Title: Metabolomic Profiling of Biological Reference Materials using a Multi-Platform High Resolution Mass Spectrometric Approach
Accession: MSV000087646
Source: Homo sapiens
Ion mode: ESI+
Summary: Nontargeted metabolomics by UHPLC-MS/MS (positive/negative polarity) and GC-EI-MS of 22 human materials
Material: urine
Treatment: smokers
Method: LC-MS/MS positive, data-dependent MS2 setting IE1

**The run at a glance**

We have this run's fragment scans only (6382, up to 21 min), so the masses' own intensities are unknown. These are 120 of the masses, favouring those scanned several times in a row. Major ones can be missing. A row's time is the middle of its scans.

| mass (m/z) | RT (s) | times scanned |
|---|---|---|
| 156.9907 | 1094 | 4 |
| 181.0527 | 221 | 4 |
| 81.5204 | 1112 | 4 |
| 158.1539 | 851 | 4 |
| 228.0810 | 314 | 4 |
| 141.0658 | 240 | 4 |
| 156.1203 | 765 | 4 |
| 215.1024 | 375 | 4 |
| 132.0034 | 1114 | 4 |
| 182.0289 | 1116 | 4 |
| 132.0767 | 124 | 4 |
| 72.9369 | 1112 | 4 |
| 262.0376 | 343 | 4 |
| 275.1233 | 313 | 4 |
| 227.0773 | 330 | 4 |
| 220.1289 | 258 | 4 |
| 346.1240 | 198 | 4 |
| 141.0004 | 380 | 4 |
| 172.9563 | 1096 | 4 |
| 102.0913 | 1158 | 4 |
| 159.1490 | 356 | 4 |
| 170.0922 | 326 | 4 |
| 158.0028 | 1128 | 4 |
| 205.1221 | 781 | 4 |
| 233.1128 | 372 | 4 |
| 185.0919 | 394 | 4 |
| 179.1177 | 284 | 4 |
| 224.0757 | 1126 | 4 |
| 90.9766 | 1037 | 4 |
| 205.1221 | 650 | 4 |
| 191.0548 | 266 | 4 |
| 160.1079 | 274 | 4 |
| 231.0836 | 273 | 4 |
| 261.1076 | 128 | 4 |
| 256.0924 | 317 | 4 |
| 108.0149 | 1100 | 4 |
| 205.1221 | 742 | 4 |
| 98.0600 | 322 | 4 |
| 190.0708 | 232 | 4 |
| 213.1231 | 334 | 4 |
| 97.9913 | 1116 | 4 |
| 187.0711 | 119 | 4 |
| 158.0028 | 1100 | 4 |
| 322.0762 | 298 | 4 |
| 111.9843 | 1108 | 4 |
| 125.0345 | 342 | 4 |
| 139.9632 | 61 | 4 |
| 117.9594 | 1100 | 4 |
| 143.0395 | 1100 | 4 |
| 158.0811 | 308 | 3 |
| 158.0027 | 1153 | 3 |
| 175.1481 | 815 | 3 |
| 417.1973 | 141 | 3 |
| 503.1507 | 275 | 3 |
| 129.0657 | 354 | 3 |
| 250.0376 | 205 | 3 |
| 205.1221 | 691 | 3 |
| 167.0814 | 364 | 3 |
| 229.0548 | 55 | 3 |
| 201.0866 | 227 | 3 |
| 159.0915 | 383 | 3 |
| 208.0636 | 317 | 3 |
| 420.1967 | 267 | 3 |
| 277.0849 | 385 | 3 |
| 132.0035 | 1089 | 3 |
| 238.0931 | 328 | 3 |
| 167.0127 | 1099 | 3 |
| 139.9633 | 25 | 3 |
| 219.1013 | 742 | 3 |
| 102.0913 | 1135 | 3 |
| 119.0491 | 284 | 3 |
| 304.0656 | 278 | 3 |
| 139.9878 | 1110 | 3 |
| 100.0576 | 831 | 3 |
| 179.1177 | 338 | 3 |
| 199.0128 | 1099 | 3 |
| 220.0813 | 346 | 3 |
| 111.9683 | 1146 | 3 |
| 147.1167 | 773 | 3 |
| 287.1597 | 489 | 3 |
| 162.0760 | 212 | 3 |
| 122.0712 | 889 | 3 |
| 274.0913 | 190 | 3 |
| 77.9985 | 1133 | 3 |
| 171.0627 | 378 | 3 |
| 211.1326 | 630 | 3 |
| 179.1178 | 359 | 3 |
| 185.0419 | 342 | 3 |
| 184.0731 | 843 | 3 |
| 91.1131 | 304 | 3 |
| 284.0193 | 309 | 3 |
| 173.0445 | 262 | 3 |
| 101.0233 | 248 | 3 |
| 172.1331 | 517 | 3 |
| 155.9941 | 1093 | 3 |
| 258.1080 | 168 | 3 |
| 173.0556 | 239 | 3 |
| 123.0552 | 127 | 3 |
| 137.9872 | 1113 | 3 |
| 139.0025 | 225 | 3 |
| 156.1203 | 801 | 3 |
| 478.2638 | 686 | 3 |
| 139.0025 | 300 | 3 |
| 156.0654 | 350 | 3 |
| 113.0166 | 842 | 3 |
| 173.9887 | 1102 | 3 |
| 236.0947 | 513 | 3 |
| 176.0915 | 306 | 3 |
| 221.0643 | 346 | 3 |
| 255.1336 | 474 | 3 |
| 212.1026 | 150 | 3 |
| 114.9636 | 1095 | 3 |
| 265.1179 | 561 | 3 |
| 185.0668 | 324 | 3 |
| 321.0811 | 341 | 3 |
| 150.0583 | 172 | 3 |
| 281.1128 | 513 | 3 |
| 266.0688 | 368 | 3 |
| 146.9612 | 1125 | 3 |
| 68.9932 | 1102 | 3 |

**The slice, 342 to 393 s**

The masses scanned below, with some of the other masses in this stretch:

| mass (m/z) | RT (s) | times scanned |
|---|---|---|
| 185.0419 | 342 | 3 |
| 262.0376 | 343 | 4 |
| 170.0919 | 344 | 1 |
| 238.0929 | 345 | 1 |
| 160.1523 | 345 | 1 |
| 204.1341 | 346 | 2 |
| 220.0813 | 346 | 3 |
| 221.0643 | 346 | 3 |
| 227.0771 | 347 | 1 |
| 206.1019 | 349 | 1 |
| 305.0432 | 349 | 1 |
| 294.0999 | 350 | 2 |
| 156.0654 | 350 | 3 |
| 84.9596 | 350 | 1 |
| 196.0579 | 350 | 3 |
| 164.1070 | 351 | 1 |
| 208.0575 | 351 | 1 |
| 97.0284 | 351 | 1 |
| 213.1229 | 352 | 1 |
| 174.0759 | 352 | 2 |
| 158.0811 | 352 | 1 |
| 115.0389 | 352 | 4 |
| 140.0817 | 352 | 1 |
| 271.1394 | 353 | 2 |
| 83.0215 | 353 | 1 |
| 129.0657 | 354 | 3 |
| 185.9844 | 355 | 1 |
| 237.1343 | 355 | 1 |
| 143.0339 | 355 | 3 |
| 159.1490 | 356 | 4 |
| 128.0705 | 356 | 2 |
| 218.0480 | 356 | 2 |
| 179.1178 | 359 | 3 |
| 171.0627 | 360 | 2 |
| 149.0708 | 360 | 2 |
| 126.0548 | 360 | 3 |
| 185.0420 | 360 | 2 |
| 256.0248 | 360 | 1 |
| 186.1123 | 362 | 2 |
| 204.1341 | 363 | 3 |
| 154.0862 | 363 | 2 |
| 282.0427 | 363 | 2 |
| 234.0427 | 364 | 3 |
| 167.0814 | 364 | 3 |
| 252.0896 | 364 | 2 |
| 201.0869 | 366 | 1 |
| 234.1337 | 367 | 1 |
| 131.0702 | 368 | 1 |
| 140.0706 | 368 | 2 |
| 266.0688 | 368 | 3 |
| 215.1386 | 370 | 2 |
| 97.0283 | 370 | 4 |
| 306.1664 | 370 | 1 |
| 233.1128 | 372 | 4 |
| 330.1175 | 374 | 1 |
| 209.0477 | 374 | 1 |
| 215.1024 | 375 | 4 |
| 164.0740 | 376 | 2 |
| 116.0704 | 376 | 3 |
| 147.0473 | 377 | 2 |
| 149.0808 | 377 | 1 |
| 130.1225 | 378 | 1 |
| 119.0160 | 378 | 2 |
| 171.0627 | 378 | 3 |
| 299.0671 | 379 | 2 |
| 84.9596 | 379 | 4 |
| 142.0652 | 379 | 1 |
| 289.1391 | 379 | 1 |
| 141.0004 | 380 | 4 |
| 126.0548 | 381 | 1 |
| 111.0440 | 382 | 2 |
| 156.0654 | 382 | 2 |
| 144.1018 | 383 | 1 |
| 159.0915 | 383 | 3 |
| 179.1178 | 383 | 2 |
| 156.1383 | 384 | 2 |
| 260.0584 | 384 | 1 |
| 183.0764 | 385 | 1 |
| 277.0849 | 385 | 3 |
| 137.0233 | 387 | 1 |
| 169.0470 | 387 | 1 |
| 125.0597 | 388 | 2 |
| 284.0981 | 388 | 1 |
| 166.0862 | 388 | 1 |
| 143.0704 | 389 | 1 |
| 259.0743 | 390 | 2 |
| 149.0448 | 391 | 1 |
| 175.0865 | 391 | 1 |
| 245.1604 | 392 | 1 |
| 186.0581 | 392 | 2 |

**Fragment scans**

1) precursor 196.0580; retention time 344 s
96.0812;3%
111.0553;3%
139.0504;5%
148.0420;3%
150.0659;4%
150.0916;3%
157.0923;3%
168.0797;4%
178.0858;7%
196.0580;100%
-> Ion formula C7H11NNaO4+; adduct and structure open. This ion alone may not settle the call.

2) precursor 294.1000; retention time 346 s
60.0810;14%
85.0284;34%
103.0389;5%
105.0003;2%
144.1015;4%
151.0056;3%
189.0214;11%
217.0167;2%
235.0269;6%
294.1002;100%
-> Ion C11H20NO6S+, likely [M+H]+ of C11H19NO6S; structure open.
Chance of each structure for C11H19NO6S [M+H]+:
  C[N+](C)(C)CC(CC(=O)[O-])OC(=O)CSCC(=O)O (in silico): 0.20
  something else: 0.80
Fragment ions:
  m/z 60.0810 C3H10N+
  m/z 85.0284 C4H5O2+
  m/z 103.0389 C4H7O3+
  m/z 105.0003 C3H5O2S+
  m/z 144.1015 C7H14NO2+
  m/z 151.0056 C4H7O4S+
  m/z 189.0214 C7H9O4S+
  m/z 217.0167 C8H9O5S+
  m/z 235.0269 C8H11O6S+
  m/z 294.1002 precursor

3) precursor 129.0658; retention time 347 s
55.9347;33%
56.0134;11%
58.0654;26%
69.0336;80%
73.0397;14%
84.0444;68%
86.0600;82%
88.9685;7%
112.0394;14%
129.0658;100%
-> Level 2: 5,6-dihydro thymine | C5H8N2O2 | [M+H]+ | CC1CNC(=O)NC1=O.
Fragment ions:
  m/z 56.0134 C2H2NO+
  m/z 58.0654 C3H8N+
  m/z 69.0336 C4H5O+
  m/z 73.0397 C2H5N2O+
  m/z 84.0444 C4H6NO+
  m/z 86.0600 C4H8NO+
  m/z 112.0394 C5H6NO2+
  m/z 129.0658 precursor

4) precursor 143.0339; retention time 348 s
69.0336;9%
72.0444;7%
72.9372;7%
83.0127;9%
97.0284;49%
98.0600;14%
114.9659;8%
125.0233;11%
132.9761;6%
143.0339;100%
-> Ion C6H7O4+, likely [M+H]+ of C6H6O4; structure open.
Chance of each structure for C6H6O4 [M+H]+:
  2-Hydroxymuconate semialdehyde, O=C(O)C(=O)C=CC=CO: 0.11
  5-Hydroxymaltol, Cc1occ(O)c(=O)c1O: 0.06
  1,2,3,5-Tetrahydroxybenzene, Oc1cc(O)c(O)c(O)c1: 0.05
  something else: 0.78
Fragment ions:
  m/z 69.0336 C4H5O+
  m/z 83.0127 C4H3O2+
  m/z 97.0284 C5H5O2+
  m/z 125.0233 C6H5O3+
  m/z 143.0339 precursor

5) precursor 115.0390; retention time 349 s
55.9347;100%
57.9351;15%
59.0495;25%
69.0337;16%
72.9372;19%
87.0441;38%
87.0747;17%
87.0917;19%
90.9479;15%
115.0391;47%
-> Mass differences fit CO to 87.0441, CH2O2 to 69.0337. By mass alone: 87.0441 C4H7O2+, 69.0337 C4H5O+, 59.0495 C3H7O+. No confident formula. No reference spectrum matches.

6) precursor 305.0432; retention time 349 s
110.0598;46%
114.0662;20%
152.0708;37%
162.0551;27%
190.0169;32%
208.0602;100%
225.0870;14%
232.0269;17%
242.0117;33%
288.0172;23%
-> Mass differences fit NH3 to 288.0172, SO3 to 225.0870. Candidate ion formulas, none certain: C10H13N2O7S+ 0.76. If right, neutral C10H12N2O7S, [M+H]+. Assuming C10H13N2O7S+: fragment formulas: 288.0172 C10H10NO7S+, 242.0117 C9H8NO5S+, 232.0269 C8H10NO5S+, 225.0870 C10H13N2O4+, 208.0602 C10H10NO4+, 190.0169 C6H8NO4S+, 162.0551 C9H8NO2+, 152.0708 C8H10NO2+, 110.0598 C6H8NO+. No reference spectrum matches.

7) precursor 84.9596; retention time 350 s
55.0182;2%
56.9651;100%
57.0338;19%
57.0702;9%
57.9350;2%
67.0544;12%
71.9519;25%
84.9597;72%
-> Mass differences fit CO to 56.9651. No confident formula. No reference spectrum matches.

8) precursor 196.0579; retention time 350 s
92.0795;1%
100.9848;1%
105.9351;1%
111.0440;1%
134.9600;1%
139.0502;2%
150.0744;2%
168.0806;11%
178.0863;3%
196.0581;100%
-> Ion formula C7H11NNaO4+; adduct and structure open. This ion alone may not settle the call.

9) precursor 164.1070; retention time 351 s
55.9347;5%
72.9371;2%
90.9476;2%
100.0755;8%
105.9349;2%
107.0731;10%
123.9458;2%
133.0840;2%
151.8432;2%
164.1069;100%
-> Ion formula C10H14NO+; adduct and structure open.

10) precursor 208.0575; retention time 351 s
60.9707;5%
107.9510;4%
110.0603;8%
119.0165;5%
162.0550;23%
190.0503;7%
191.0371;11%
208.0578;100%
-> Ion formula C8H11NNaO4+; adduct and structure open. This ion alone may not settle the call.

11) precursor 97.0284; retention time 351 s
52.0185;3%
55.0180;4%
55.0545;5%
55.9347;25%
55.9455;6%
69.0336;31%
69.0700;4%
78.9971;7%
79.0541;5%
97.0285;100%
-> Ion formula probably C5H5O2+. May be an in-source fragment.

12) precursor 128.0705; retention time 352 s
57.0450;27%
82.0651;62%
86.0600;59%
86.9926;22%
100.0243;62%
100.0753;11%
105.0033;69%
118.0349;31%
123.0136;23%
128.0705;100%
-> Ion formula C6H10NO2+; adduct and structure open.

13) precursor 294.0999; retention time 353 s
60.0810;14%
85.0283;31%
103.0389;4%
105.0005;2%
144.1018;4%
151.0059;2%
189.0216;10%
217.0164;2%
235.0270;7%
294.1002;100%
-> Ion C11H20NO6S+, likely [M+H]+ of C11H19NO6S; structure open. Likely class: Fatty Acyls.
Chance of each structure for C11H19NO6S [M+H]+:
  C[N+](C)(C)CC(CC(=O)[O-])OC(=O)CSCC(=O)O (in silico): 0.20
  something else: 0.80
Fragment ions:
  m/z 60.0810 C3H10N+
  m/z 85.0283 C4H5O2+
  m/z 103.0389 C4H7O3+
  m/z 105.0005 C3H5O2S+
  m/z 144.1018 C7H14NO2+
  m/z 151.0059 C4H7O4S+
  m/z 189.0216 C7H9O4S+
  m/z 217.0164 C8H9O5S+
  m/z 235.0270 C8H11O6S+
  m/z 294.1002 precursor

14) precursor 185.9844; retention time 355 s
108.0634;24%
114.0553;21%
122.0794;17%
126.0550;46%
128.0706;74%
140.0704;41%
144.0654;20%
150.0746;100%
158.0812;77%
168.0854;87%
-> Probably not a sample metabolite as such: iron adduct ion, FeC5H8NO3+. This scan alone may not settle the call.

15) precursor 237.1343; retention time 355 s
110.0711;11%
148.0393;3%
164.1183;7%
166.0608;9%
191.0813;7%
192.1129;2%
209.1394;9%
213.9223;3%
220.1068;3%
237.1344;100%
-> Ion formula C11H17N4O2+; adduct and structure open.
Fragment ions:
  m/z 110.0711 C5H8N3+
  m/z 148.0393 C8H6NO2+
  m/z 164.1183 C9H14N3+
  m/z 166.0608 C7H8N3O2+
  m/z 191.0813 C10H11N2O2+
  m/z 192.1129 C10H14N3O+
  m/z 209.1394 C10H17N4O+
  m/z 237.1344 precursor

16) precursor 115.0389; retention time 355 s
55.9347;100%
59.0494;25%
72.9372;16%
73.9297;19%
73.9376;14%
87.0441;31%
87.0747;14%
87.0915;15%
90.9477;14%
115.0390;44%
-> Ion C5H7O3+, likely [M+H]+ of C5H6O3; structure open.

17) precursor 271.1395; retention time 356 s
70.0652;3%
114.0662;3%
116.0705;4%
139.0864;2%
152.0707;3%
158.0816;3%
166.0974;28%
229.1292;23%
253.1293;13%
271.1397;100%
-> Ion C11H19N4O4+, likely [M+H]+ of C11H18N4O4; structure open. Likely class: Carboxylic acids and derivatives.
Chance of each structure for C11H18N4O4 [M+H]+:
  CC(=O)NC(CCCN=C1NC(=O)C(C)N1)C(=O)O (in silico): 0.20
  something else: 0.80
Fragment ions:
  m/z 70.0652 C4H8N+
  m/z 114.0662 C4H8N3O+
  m/z 116.0705 C5H10NO2+
  m/z 139.0864 C7H11N2O+
  m/z 152.0707 C8H10NO2+
  m/z 158.0816 C7H12NO3+
  m/z 166.0974 C8H12N3O+
  m/z 229.1292 C9H17N4O3+
  m/z 253.1293 C11H17N4O3+
  m/z 271.1397 precursor

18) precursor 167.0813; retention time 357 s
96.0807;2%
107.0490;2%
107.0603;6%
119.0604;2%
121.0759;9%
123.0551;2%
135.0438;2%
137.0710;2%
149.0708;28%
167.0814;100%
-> Ion formula C8H11N2O2+; adduct and structure open.
Fragment ions:
  m/z 96.0807 C6H10N+
  m/z 107.0490 C7H7O+
  m/z 107.0603 C6H7N2+
  m/z 119.0604 C7H7N2+
  m/z 121.0759 C7H9N2+
  m/z 123.0551 C6H7N2O+
  m/z 137.0710 C7H9N2O+
  m/z 149.0708 C8H9N2O+
  m/z 167.0814 precursor

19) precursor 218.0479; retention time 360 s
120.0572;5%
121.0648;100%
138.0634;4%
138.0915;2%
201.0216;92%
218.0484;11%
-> Ion formula C8H12NO4S+; adduct and structure open.
Fragment ions:
  m/z 121.0648 C8H9O+
  m/z 201.0216 C8H9O4S+
  m/z 218.0484 precursor

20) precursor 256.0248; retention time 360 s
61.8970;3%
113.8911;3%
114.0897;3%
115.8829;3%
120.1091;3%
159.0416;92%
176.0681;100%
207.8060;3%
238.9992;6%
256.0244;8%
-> Ion C8H11NNaO5S+, likely [M+Na]+ of C8H11NO5S; structure open. This ion alone may not settle the call.
Fragment ions:
  m/z 159.0416 C8H8NaO2+
  m/z 176.0681 C8H11NNaO2+
  m/z 238.9992 C8H8NaO5S+
  m/z 256.0244 precursor

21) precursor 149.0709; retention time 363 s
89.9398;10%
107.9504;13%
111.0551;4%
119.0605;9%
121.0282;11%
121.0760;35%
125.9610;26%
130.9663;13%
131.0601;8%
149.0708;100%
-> Ion formula C8H9N2O+; adduct and structure open.

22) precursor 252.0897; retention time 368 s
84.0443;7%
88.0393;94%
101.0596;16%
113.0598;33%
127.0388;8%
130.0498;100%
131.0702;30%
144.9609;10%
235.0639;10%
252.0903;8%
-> Ion C9H18NO5S+, likely [M+H]+ of C9H17NO5S; structure open. Likely class: Carboxylic acids and derivatives.
Fragment ions:
  m/z 84.0443 C4H6NO+
  m/z 88.0393 C3H6NO2+
  m/z 101.0596 C5H9O2+
  m/z 113.0598 C6H9O2+
  m/z 127.0388 C6H7O3+
  m/z 130.0498 C5H8NO3+
  m/z 131.0702 C6H11O3+
  m/z 235.0639 C9H15O5S+
  m/z 252.0903 precursor

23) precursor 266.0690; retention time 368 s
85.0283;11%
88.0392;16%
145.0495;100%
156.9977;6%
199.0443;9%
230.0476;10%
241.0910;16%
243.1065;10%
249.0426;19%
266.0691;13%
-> Ion C9H16NO6S+, likely [M+H]+ of C9H15NO6S; structure open. Likely class: Carboxylic acids and derivatives.
Chance of each structure for C9H15NO6S [M+H]+:
  NC(CSC(CCC(=O)O)CC(=O)O)C(=O)O (in silico): 0.12
  NC(CSCC(CCC(=O)O)C(=O)O)C(=O)O (in silico): 0.03
  something else: 0.85
Fragment ions:
  m/z 85.0283 C4H5O2+
  m/z 88.0392 C3H6NO2+
  m/z 145.0495 C6H9O4+
  m/z 230.0476 C9H12NO4S+
  m/z 249.0426 C9H13O6S+
  m/z 266.0691 precursor

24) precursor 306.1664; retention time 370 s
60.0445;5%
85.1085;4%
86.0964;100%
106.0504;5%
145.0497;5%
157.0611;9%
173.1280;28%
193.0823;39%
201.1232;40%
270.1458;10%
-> Ion C12H24N3O6+, likely [M+H]+ of C12H23N3O6; structure open.
Chance of each structure for C12H23N3O6 [M+H]+:
  Leu-Ser-Ser, CC(C)CC(N)C(=O)NC(CO)C(=O)NC(CO)C(=O)O: 0.39
  Ile-Ser-Ser, CCC(C)C(N)C(=O)NC(CO)C(=O)NC(CO)C(=O)O: 0.08
  something else: 0.53
Fragment ions:
  m/z 60.0445 C2H6NO+
  m/z 86.0964 C5H12N+
  m/z 106.0504 C3H8NO3+
  m/z 145.0497 C6H9O4+
  m/z 157.0611 C6H9N2O3+
  m/z 173.1280 C8H17N2O2+
  m/z 193.0823 C6H13N2O5+
  m/z 201.1232 C9H17N2O3+

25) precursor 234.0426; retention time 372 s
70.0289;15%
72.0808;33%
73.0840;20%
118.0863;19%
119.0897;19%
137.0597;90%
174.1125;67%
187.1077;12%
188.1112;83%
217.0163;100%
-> Appears at about the same time as scan 20, and the two masses fit one molecule, C8H11NO5S, as [M+Na]+ there and [M+H]+ here. The ion is then C8H12NO5S+.
Fragment ions:
  m/z 70.0289 C3H4NO+
  m/z 72.0808 C4H10N+
  m/z 118.0863 C5H12NO2+
  m/z 137.0597 C8H9O2+
  m/z 217.0163 C8H9O5S+

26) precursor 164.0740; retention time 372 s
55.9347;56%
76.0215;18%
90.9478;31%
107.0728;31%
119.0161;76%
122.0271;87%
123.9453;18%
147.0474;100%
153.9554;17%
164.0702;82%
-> Ion formula C6H14NO2S+; adduct and structure open.
Fragment ions:
  m/z 76.0215 C2H6NS+
  m/z 119.0161 C4H7O2S+
  m/z 122.0271 C3H8NO2S+
  m/z 147.0474 C6H11O2S+

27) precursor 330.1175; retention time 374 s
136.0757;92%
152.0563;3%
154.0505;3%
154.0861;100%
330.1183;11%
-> Ion formula probably C14H20NO8+.
Fragment ions:
  m/z 136.0757 C8H10NO+
  m/z 154.0861 C8H12NO2+
  m/z 330.1183 precursor

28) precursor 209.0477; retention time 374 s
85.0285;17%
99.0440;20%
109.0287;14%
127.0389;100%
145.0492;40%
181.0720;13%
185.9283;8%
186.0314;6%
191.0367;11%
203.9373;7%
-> Ion formula probably C7H13O5S+.
Fragment ions:
  m/z 85.0285 C4H5O2+
  m/z 99.0440 C5H7O2+
  m/z 109.0287 C6H5O2+
  m/z 127.0389 C6H7O3+
  m/z 145.0492 C6H9O4+
  m/z 191.0367 C7H11O4S+

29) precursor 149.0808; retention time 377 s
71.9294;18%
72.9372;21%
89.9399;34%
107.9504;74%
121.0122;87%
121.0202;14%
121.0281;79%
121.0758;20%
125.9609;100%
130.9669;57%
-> By mass alone: 121.0758 C7H9N2+. No confident formula. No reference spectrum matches.

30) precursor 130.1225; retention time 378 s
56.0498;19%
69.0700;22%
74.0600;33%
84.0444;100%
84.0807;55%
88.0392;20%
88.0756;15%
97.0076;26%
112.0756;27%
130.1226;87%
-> Ion formula probably C7H16NO+.

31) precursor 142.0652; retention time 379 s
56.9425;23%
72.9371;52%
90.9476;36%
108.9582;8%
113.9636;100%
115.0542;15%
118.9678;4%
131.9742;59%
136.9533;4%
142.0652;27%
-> Likely inorganic or metal-containing ion.

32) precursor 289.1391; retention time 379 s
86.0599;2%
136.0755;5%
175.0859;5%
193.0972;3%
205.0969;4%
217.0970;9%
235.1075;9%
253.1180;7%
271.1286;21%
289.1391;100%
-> Ion C12H21N2O6+, likely [M+H]+ of C12H20N2O6; structure open.
Chance of each structure for C12H20N2O6 [M+H]+:
  4-[6-(2,3,4-trihydroxybutyl)pyrazin-2-yl]butane-1,2,3-triol, OCC(O)C(O)Cc1cncc(CC(O)C(O)CO)n1: 0.13
  1-[5-(3,4-dihydroxybutyl)pyrazin-2-yl]butane-1,2,3,4-tetrol, OCC(O)CCc1cnc(C(O)C(O)C(O)CO)cn1: 0.09
  4-[5-(2,3,4-trihydroxybutyl)pyrazin-2-yl]butane-1,2,3-triol, OCC(O)C(O)Cc1cnc(CC(O)C(O)CO)cn1 (in silico): 0.06
  1-[5-(4,4-dihydroxybutyl)pyrazin-2-yl]butane-1,2,3,4-tetrol, OCC(O)C(O)C(O)c1cnc(CCCC(O)O)cn1: 0.03
  something else: 0.69
Fragment ions:
  m/z 86.0599 C4H8NO+
  m/z 136.0755 C8H10NO+
  m/z 175.0859 C10H11N2O+
  m/z 193.0972 C10H13N2O2+
  m/z 205.0969 C11H13N2O2+
  m/z 217.0970 C12H13N2O2+
  m/z 235.1075 C12H15N2O3+
  m/z 253.1180 C12H17N2O4+
  m/z 271.1286 C12H19N2O5+
  m/z 289.1391 precursor

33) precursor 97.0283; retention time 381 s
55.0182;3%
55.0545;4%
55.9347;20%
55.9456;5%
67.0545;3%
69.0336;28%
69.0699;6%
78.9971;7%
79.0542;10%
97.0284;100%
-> Ion formula probably C5H5O2+.

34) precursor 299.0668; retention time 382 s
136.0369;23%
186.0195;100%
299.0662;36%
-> Ion C10H16N2NaO5S+, likely [M+Na]+ of C10H16N2O5S; structure open. Likely class: Carboxylic acids and derivatives. This ion alone may not settle the call.
Fragment ions:
  m/z 136.0369 C5H7NNaO2+
  m/z 186.0195 C5H9NNaO3S+
  m/z 299.0662 precursor

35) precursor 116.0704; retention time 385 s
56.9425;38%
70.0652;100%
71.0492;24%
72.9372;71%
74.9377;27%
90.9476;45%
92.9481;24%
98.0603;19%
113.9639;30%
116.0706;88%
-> [M+H]+ of C5H9NO2, probably Proline, O=C(O)C1CCCN1.

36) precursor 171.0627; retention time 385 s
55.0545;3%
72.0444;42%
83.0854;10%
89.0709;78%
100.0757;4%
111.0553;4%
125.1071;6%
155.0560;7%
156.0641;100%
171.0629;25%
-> Ion formula probably C6H12NaO4+. This spectrum alone may not be enough to confirm it.

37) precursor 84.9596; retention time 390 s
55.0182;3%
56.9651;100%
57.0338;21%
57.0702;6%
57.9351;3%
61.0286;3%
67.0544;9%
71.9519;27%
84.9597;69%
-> Mass differences fit CO to 56.9651. No confident formula. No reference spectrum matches.

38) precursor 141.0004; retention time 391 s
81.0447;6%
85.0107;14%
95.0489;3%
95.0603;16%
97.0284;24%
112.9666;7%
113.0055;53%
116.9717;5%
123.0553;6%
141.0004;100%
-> Ion formula probably C6H5O2S+.
Fragment ions:
  m/z 85.0107 C4H5S+
  m/z 97.0284 C5H5O2+
  m/z 113.0055 C5H5OS+
  m/z 141.0004 precursor

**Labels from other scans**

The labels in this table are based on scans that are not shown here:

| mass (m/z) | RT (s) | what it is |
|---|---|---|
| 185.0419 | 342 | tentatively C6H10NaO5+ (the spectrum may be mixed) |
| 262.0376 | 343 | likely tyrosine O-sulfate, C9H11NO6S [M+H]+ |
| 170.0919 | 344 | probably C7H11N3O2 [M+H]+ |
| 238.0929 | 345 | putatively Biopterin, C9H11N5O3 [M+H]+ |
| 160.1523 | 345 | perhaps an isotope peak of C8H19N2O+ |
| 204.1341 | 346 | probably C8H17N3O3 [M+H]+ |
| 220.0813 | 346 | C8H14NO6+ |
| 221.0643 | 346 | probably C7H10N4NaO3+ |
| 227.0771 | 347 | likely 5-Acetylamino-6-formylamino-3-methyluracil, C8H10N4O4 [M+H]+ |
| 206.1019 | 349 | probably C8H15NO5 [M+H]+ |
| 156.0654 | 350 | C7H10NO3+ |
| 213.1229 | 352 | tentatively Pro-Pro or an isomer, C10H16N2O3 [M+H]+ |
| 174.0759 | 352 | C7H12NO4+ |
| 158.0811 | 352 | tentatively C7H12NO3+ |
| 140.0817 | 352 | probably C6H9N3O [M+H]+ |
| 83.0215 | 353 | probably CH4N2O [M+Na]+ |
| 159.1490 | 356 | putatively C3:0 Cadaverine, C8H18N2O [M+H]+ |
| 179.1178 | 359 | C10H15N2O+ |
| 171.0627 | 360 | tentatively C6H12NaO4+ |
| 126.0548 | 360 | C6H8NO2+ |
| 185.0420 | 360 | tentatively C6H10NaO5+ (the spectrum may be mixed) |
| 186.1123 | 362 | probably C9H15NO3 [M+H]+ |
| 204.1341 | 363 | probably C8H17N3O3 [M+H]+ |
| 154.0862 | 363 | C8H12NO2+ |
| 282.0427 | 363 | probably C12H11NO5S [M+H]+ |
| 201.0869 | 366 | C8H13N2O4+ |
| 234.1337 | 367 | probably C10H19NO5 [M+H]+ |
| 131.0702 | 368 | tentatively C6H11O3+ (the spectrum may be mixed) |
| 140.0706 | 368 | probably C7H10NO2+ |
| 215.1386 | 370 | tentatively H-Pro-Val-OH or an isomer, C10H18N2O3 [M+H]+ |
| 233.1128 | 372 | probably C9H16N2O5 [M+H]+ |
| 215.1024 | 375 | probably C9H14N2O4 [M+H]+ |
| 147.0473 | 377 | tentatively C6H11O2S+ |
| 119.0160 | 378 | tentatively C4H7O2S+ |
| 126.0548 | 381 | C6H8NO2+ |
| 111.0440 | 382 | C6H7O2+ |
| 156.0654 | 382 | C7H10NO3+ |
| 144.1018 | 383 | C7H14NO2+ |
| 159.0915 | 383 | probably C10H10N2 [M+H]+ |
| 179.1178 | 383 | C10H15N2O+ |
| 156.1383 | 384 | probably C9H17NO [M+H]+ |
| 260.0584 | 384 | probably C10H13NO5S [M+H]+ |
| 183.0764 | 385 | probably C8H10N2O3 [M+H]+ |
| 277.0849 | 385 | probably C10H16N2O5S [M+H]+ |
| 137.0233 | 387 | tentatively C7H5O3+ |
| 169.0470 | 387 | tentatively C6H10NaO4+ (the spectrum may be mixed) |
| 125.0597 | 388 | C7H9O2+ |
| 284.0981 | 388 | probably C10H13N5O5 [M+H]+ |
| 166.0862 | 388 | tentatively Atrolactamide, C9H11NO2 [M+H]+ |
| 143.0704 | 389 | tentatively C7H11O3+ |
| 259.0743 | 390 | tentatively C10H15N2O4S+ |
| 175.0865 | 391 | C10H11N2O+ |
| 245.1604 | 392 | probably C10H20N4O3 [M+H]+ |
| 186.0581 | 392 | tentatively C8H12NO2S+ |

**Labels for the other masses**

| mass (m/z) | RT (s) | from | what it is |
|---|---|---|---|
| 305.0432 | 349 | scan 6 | unlabelled |
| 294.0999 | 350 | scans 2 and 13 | probably C11H19NO6S [M+H]+ |
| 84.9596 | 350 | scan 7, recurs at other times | unlabelled (perhaps background, or a peak's tail) |
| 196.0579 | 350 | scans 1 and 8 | probably C7H11NNaO4+ |
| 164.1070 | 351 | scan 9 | probably C10H14NO+ |
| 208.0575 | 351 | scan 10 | probably C8H11NNaO4+ |
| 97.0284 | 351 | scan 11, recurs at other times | tentatively C5H5O2+ (perhaps background, or a peak's tail) |
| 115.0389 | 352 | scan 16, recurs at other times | probably C5H6O3 [M+H]+ (perhaps background, or a peak's tail) |
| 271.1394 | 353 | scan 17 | probably C11H18N4O4 [M+H]+ |
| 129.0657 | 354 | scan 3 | putatively 5,6-dihydro thymine, C5H8N2O2 [M+H]+ |
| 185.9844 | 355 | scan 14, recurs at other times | probably an iron adduct ion (perhaps background, or a peak's tail) |
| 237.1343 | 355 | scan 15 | C11H17N4O2+ |
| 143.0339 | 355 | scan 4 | probably C6H6O4 [M+H]+ |
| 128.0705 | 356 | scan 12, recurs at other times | probably C6H10NO2+ (perhaps background, or a peak's tail) |
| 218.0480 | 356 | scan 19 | C8H12NO4S+ |
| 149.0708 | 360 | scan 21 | probably C8H9N2O+ |
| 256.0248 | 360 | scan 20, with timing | probably [M+Na]+ of the molecule that gives 234.0427 (C8H11NO5S) |
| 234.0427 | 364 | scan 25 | probably C8H11NO5S [M+H]+ |
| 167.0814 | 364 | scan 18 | C8H11N2O2+ |
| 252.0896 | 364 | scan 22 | probably C9H17NO5S [M+H]+ |
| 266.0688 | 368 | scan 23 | probably C9H15NO6S [M+H]+ |
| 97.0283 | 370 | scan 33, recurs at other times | tentatively C5H5O2+ (perhaps background, or a peak's tail) |
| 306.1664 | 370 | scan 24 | probably C12H23N3O6 [M+H]+ |
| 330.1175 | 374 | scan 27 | tentatively C14H20NO8+ |
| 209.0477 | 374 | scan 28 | tentatively C7H13O5S+ |
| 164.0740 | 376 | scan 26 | C6H14NO2S+ |
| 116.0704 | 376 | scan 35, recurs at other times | likely Proline, C5H9NO2 [M+H]+ (perhaps background, or a peak's tail) |
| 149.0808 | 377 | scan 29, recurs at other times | unlabelled (perhaps background, or a peak's tail) |
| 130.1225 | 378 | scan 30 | tentatively C7H16NO+ |
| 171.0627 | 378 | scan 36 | tentatively C6H12NaO4+ |
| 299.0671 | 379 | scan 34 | probably C10H16N2O5S [M+Na]+ |
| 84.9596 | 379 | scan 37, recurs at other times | unlabelled (perhaps background, or a peak's tail) |
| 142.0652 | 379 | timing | probably [M+H-NH3]+ of the molecule that gives 159.0915 (C10H10N2) |
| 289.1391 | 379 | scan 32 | probably C12H20N2O6 [M+H]+ |
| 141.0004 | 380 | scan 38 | tentatively C6H5O2S+ |
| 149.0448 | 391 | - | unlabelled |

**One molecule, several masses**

- At 364 s, 2 masses probably come from one molecule, C8H11NO5S: 234.0427 [M+H]+ and 256.0248 [M+Na]+.
- At 383 s, 2 masses probably come from one molecule, C10H10N2: 159.0915 [M+H]+ and 142.0652 [M+H-NH3]+.